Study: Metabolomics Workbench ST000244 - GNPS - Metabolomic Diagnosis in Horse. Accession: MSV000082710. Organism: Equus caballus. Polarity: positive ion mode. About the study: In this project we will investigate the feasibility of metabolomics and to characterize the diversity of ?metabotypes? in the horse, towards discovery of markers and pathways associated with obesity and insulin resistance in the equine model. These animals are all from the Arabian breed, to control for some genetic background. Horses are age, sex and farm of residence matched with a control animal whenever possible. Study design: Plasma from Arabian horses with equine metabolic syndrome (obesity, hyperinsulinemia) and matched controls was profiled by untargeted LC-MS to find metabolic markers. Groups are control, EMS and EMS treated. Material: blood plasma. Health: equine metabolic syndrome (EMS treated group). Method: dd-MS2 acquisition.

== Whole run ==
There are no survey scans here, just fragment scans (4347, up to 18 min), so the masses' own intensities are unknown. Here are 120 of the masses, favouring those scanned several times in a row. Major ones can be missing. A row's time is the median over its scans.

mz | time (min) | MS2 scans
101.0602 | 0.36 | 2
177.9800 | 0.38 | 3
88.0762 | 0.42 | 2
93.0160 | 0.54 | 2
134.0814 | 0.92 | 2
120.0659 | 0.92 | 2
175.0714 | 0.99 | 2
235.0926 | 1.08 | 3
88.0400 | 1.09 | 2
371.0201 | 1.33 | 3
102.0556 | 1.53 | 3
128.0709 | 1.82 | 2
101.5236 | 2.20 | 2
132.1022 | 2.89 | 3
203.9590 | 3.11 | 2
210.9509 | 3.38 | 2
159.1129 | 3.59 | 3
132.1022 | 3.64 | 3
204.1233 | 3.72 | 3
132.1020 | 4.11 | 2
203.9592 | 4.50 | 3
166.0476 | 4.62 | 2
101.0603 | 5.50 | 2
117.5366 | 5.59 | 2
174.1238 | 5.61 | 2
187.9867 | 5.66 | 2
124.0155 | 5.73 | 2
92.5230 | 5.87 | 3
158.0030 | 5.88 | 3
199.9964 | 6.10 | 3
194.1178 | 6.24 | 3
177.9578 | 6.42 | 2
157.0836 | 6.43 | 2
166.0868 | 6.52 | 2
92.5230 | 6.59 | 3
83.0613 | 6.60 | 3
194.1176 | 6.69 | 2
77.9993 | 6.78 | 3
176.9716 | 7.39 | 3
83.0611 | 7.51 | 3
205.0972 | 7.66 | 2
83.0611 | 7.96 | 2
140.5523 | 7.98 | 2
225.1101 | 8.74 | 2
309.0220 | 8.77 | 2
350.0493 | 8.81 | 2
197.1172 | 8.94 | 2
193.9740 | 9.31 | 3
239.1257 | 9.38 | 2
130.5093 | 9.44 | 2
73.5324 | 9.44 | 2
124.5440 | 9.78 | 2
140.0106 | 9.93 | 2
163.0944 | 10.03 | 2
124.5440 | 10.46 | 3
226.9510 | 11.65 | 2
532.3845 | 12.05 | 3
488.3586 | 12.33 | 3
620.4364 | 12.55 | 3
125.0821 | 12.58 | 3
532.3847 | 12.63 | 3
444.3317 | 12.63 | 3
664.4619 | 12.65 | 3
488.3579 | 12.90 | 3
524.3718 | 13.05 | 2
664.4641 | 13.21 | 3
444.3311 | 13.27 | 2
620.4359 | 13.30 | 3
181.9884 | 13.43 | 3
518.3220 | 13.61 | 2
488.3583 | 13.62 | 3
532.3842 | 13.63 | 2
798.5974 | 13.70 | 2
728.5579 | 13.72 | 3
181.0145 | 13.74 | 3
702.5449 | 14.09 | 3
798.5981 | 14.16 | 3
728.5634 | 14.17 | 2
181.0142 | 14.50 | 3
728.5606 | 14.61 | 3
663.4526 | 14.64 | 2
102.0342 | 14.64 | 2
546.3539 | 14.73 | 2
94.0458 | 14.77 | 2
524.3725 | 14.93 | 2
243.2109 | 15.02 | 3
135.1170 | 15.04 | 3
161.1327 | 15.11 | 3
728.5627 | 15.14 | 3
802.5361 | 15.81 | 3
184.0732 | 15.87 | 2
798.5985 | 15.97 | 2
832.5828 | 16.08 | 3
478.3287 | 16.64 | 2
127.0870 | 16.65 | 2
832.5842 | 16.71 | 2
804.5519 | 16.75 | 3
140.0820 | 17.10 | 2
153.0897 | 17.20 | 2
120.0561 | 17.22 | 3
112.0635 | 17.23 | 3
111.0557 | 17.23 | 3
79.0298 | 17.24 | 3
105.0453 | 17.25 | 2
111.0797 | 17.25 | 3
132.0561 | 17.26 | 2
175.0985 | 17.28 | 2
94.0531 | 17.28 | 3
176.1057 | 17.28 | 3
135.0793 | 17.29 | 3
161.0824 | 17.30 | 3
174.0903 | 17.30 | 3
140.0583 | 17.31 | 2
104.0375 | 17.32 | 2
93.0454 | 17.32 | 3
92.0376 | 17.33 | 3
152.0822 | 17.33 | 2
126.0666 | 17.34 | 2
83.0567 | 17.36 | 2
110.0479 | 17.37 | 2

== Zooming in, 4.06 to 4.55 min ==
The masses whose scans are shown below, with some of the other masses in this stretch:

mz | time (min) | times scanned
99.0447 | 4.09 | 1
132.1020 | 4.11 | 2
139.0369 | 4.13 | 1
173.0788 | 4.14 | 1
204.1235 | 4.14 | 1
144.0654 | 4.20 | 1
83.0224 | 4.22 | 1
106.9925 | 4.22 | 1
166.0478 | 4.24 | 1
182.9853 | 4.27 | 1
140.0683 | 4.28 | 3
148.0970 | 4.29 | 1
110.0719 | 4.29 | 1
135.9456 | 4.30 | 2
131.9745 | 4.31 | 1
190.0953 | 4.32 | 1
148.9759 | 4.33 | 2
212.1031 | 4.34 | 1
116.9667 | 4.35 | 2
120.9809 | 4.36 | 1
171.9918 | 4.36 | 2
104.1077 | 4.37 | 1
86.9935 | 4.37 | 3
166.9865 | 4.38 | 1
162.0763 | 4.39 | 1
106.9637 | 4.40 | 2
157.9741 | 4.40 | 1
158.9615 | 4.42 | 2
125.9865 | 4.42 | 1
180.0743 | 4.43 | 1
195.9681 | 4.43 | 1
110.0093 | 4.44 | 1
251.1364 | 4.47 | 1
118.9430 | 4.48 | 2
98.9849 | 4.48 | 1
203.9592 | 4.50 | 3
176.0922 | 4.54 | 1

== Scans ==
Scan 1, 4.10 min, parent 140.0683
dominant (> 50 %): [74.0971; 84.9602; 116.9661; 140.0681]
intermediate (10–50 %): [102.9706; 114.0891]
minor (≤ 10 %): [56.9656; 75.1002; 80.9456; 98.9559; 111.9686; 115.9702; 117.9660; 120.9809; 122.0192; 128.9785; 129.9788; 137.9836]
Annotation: The ion is C5H11NNaO2+. Another ion of the same compound would help confirm this. Some main peaks are unassigned, so the spectrum may be mixed.

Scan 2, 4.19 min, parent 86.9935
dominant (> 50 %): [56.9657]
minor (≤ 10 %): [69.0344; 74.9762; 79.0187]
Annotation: Likely inorganic or metal-containing ion. Estimated probability 0.80.

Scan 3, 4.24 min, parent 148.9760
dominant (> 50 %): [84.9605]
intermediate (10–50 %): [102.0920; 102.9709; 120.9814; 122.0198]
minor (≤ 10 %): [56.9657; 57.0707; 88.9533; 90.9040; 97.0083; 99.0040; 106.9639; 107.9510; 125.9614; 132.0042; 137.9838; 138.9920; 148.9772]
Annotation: Likely inorganic or metal-containing ion. Estimated probability 0.80.

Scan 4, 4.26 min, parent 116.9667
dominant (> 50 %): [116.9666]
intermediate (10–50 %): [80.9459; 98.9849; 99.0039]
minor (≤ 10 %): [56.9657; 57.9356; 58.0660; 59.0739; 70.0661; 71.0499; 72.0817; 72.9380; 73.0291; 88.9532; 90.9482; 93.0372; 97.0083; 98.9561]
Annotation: Losses from the precursor: H2O to 98.9561, 2 H2O to 80.9459. Formula: undetermined. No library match.

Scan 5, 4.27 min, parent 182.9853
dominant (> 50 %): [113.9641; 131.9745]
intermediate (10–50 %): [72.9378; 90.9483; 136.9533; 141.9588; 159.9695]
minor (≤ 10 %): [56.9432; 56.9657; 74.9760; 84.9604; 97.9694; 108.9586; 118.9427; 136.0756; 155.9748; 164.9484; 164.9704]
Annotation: Likely inorganic or metal-containing ion. Estimated probability 0.80.

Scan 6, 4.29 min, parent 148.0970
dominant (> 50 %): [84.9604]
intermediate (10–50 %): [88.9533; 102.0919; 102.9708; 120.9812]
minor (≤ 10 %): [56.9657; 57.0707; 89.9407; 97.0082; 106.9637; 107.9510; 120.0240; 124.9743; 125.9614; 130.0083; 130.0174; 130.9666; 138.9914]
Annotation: Tentative composition C6H14NO3+. Some main peaks are unassigned, so the spectrum may be mixed.

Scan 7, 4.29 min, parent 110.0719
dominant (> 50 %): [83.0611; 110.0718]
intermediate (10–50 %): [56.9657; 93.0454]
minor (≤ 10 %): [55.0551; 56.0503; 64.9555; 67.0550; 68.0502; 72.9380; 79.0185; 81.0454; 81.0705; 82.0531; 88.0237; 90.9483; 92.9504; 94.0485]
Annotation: Likely formula C5H7N3 ([M+H]+, ion C5H8N3+). Estimated probability 0.87.
Peak formulas, by exact mass: 55.0551: C4H7+ (CHN3 lost) | 56.0503: C3H6N+ (C2H2N2 lost) | 81.0454: C4H5N2+ (CH3N lost) | 83.0611: C4H7N2+ (HCN lost) | 93.0454: C5H5N2+ (NH3 lost) | 110.0718: C5H8N3+ precursor

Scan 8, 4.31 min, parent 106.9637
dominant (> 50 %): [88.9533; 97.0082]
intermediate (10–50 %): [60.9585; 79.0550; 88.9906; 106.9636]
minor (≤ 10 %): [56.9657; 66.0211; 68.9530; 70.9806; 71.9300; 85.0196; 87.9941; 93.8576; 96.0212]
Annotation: Losses from the precursor: H2O to 88.9533, CH2O2 to 60.9585. Formula: undetermined. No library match.

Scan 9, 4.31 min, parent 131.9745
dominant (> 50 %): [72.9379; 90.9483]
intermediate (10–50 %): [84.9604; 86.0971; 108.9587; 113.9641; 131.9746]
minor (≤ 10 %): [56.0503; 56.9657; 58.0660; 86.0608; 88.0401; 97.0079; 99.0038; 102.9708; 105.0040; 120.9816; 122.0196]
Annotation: Likely inorganic or metal-containing ion. Estimated probability 0.80.

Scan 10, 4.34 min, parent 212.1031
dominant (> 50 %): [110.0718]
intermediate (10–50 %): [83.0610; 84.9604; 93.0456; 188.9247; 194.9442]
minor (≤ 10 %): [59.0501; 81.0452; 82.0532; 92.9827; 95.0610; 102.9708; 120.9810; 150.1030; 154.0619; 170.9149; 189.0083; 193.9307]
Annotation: Likely formula C9H13N3O3 ([M+H]+, ion C9H14N3O3+). Estimated probability 0.94. Class: Carboxylic acids and derivatives.
Peak formulas, by exact mass: 83.0610: C4H7N2+ | 93.0456: C5H5N2+ | 95.0610: C5H7N2+ | 110.0718: C5H8N3+

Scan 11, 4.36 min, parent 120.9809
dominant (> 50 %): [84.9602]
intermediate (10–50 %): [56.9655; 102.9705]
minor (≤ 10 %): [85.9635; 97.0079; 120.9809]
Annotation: Likely inorganic or metal-containing ion. Estimated probability 0.80.

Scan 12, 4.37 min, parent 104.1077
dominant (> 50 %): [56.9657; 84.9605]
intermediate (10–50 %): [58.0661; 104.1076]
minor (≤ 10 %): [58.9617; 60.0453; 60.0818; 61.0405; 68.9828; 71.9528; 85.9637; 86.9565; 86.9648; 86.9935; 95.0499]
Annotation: Tentative composition C5H14NO+. Some main peaks are unassigned, so the spectrum may be mixed.

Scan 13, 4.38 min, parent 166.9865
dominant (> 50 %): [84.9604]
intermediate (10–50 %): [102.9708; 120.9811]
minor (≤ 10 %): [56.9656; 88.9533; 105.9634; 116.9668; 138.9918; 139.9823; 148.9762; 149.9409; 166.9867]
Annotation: Likely inorganic or metal-containing ion. Estimated probability 0.80.

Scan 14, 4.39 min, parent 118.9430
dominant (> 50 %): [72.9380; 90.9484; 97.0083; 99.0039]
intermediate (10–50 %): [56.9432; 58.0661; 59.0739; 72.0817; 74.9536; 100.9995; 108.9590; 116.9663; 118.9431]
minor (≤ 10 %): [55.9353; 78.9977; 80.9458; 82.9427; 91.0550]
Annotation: Likely iron adduct ion: FeCH3O3+. Estimated probability 0.97.

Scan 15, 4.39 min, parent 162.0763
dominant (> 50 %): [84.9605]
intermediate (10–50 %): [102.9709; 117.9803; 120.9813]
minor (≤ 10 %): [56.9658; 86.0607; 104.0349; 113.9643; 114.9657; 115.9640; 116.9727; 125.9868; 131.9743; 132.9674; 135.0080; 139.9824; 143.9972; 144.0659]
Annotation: Tentative composition C6H12NO4+. Some main peaks are unassigned, so the spectrum may be mixed.

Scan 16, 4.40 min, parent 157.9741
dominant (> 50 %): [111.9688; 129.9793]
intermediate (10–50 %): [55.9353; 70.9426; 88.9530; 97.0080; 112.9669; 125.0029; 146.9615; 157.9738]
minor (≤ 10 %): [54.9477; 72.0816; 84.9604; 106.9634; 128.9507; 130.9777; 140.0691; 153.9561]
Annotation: Likely inorganic or metal-containing ion. Estimated probability 0.80.

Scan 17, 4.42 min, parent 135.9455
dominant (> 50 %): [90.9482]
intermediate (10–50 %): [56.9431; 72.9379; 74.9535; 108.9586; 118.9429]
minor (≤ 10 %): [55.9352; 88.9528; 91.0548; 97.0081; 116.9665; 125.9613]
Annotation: Likely inorganic or metal-containing ion. Estimated probability 0.80.

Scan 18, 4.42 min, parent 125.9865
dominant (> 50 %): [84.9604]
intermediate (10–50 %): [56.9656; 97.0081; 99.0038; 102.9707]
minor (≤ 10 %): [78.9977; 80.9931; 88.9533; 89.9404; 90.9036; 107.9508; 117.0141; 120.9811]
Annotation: Likely inorganic or metal-containing ion. Estimated probability 0.80.

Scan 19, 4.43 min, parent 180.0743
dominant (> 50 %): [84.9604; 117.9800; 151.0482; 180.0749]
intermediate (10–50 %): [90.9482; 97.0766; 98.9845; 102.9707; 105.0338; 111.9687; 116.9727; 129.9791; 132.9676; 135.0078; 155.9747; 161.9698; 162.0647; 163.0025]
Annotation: Losses from the precursor: H2O to 162.0647. By mass alone: 97.0766 C5H9N2+. Formula: undetermined. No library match.

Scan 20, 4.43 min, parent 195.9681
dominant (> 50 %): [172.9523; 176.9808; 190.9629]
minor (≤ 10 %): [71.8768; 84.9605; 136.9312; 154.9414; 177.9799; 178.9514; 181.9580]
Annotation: Likely inorganic or metal-containing ion. Estimated probability 0.80.

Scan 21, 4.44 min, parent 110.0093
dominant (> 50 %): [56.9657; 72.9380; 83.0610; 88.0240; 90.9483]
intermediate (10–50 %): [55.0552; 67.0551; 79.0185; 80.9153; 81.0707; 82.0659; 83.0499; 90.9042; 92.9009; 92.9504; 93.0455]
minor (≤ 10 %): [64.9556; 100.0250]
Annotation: Formula: undetermined. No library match.

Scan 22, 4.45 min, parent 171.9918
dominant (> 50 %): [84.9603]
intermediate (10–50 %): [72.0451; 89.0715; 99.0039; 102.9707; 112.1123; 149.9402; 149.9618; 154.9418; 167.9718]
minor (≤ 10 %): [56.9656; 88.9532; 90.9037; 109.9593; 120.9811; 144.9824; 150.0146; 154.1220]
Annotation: Likely inorganic or metal-containing ion. Estimated probability 0.80.

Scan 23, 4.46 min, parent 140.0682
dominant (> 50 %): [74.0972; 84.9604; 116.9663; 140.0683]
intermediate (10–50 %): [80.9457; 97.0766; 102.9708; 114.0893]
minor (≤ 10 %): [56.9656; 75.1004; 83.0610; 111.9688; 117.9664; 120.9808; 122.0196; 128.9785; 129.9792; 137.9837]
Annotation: The ion is C5H11NNaO2+. Another ion of the same compound would help confirm this. Some main peaks are unassigned, so the spectrum may be mixed.

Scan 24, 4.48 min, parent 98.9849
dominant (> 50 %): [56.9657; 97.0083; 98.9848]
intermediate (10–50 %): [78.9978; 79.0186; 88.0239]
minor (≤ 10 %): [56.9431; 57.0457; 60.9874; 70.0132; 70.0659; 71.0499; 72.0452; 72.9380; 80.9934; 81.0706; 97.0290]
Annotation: Formula: undetermined. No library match.

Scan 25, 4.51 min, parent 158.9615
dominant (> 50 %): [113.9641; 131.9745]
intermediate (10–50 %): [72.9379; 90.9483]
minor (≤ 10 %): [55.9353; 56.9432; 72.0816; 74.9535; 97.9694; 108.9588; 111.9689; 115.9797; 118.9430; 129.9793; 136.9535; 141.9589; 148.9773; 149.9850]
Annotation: Likely salt cluster ion. Estimated probability 0.80.

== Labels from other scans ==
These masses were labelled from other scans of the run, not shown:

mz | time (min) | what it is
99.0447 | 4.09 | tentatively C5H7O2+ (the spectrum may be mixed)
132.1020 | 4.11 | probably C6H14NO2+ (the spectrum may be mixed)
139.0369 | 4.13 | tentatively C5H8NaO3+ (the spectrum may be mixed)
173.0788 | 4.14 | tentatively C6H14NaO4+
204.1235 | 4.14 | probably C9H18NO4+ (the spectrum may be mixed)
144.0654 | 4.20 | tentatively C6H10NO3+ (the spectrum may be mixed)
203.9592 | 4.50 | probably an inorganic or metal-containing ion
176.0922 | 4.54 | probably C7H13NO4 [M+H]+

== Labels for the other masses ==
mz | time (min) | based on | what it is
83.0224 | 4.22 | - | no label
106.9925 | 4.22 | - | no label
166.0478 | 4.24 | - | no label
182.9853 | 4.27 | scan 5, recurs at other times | probably an inorganic or metal-containing ion (perhaps background, or a peak's tail)
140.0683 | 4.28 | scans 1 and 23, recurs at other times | probably C5H11NNaO2+ (the spectrum may be mixed) (perhaps background, or a peak's tail)
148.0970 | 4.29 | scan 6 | tentatively C6H14NO3+ (the spectrum may be mixed)
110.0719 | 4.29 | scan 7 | probably C5H7N3 [M+H]+
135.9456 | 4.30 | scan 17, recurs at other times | probably an inorganic or metal-containing ion (perhaps background, or a peak's tail)
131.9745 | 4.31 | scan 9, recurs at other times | probably an inorganic or metal-containing ion (perhaps background, or a peak's tail)
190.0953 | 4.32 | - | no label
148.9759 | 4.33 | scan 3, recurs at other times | probably an inorganic or metal-containing ion (perhaps background, or a peak's tail)
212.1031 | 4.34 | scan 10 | probably C9H13N3O3 [M+H]+
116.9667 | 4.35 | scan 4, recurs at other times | no label (perhaps background, or a peak's tail)
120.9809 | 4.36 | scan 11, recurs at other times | probably an inorganic or metal-containing ion (perhaps background, or a peak's tail)
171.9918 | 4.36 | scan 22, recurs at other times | probably an inorganic or metal-containing ion (perhaps background, or a peak's tail)
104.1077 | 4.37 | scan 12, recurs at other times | tentatively C5H14NO+ (the spectrum may be mixed) (perhaps background, or a peak's tail)
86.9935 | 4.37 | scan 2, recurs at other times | probably an inorganic or metal-containing ion (perhaps background, or a peak's tail)
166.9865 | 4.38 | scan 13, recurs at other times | probably an inorganic or metal-containing ion (perhaps background, or a peak's tail)
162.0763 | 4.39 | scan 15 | tentatively C6H12NO4+ (the spectrum may be mixed)
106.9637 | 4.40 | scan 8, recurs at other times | no label (perhaps background, or a peak's tail)
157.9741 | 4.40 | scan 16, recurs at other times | probably an inorganic or metal-containing ion (perhaps background, or a peak's tail)
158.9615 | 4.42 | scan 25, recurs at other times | probably a salt cluster ion (perhaps background, or a peak's tail)
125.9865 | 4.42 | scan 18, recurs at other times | probably an inorganic or metal-containing ion (perhaps background, or a peak's tail)
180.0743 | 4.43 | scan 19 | no label
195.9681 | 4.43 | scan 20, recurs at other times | probably an inorganic or metal-containing ion (perhaps background, or a peak's tail)
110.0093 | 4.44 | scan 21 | no label
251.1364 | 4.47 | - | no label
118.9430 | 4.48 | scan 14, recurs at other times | probably an iron adduct ion (perhaps background, or a peak's tail)
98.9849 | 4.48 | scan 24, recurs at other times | no label (perhaps background, or a peak's tail)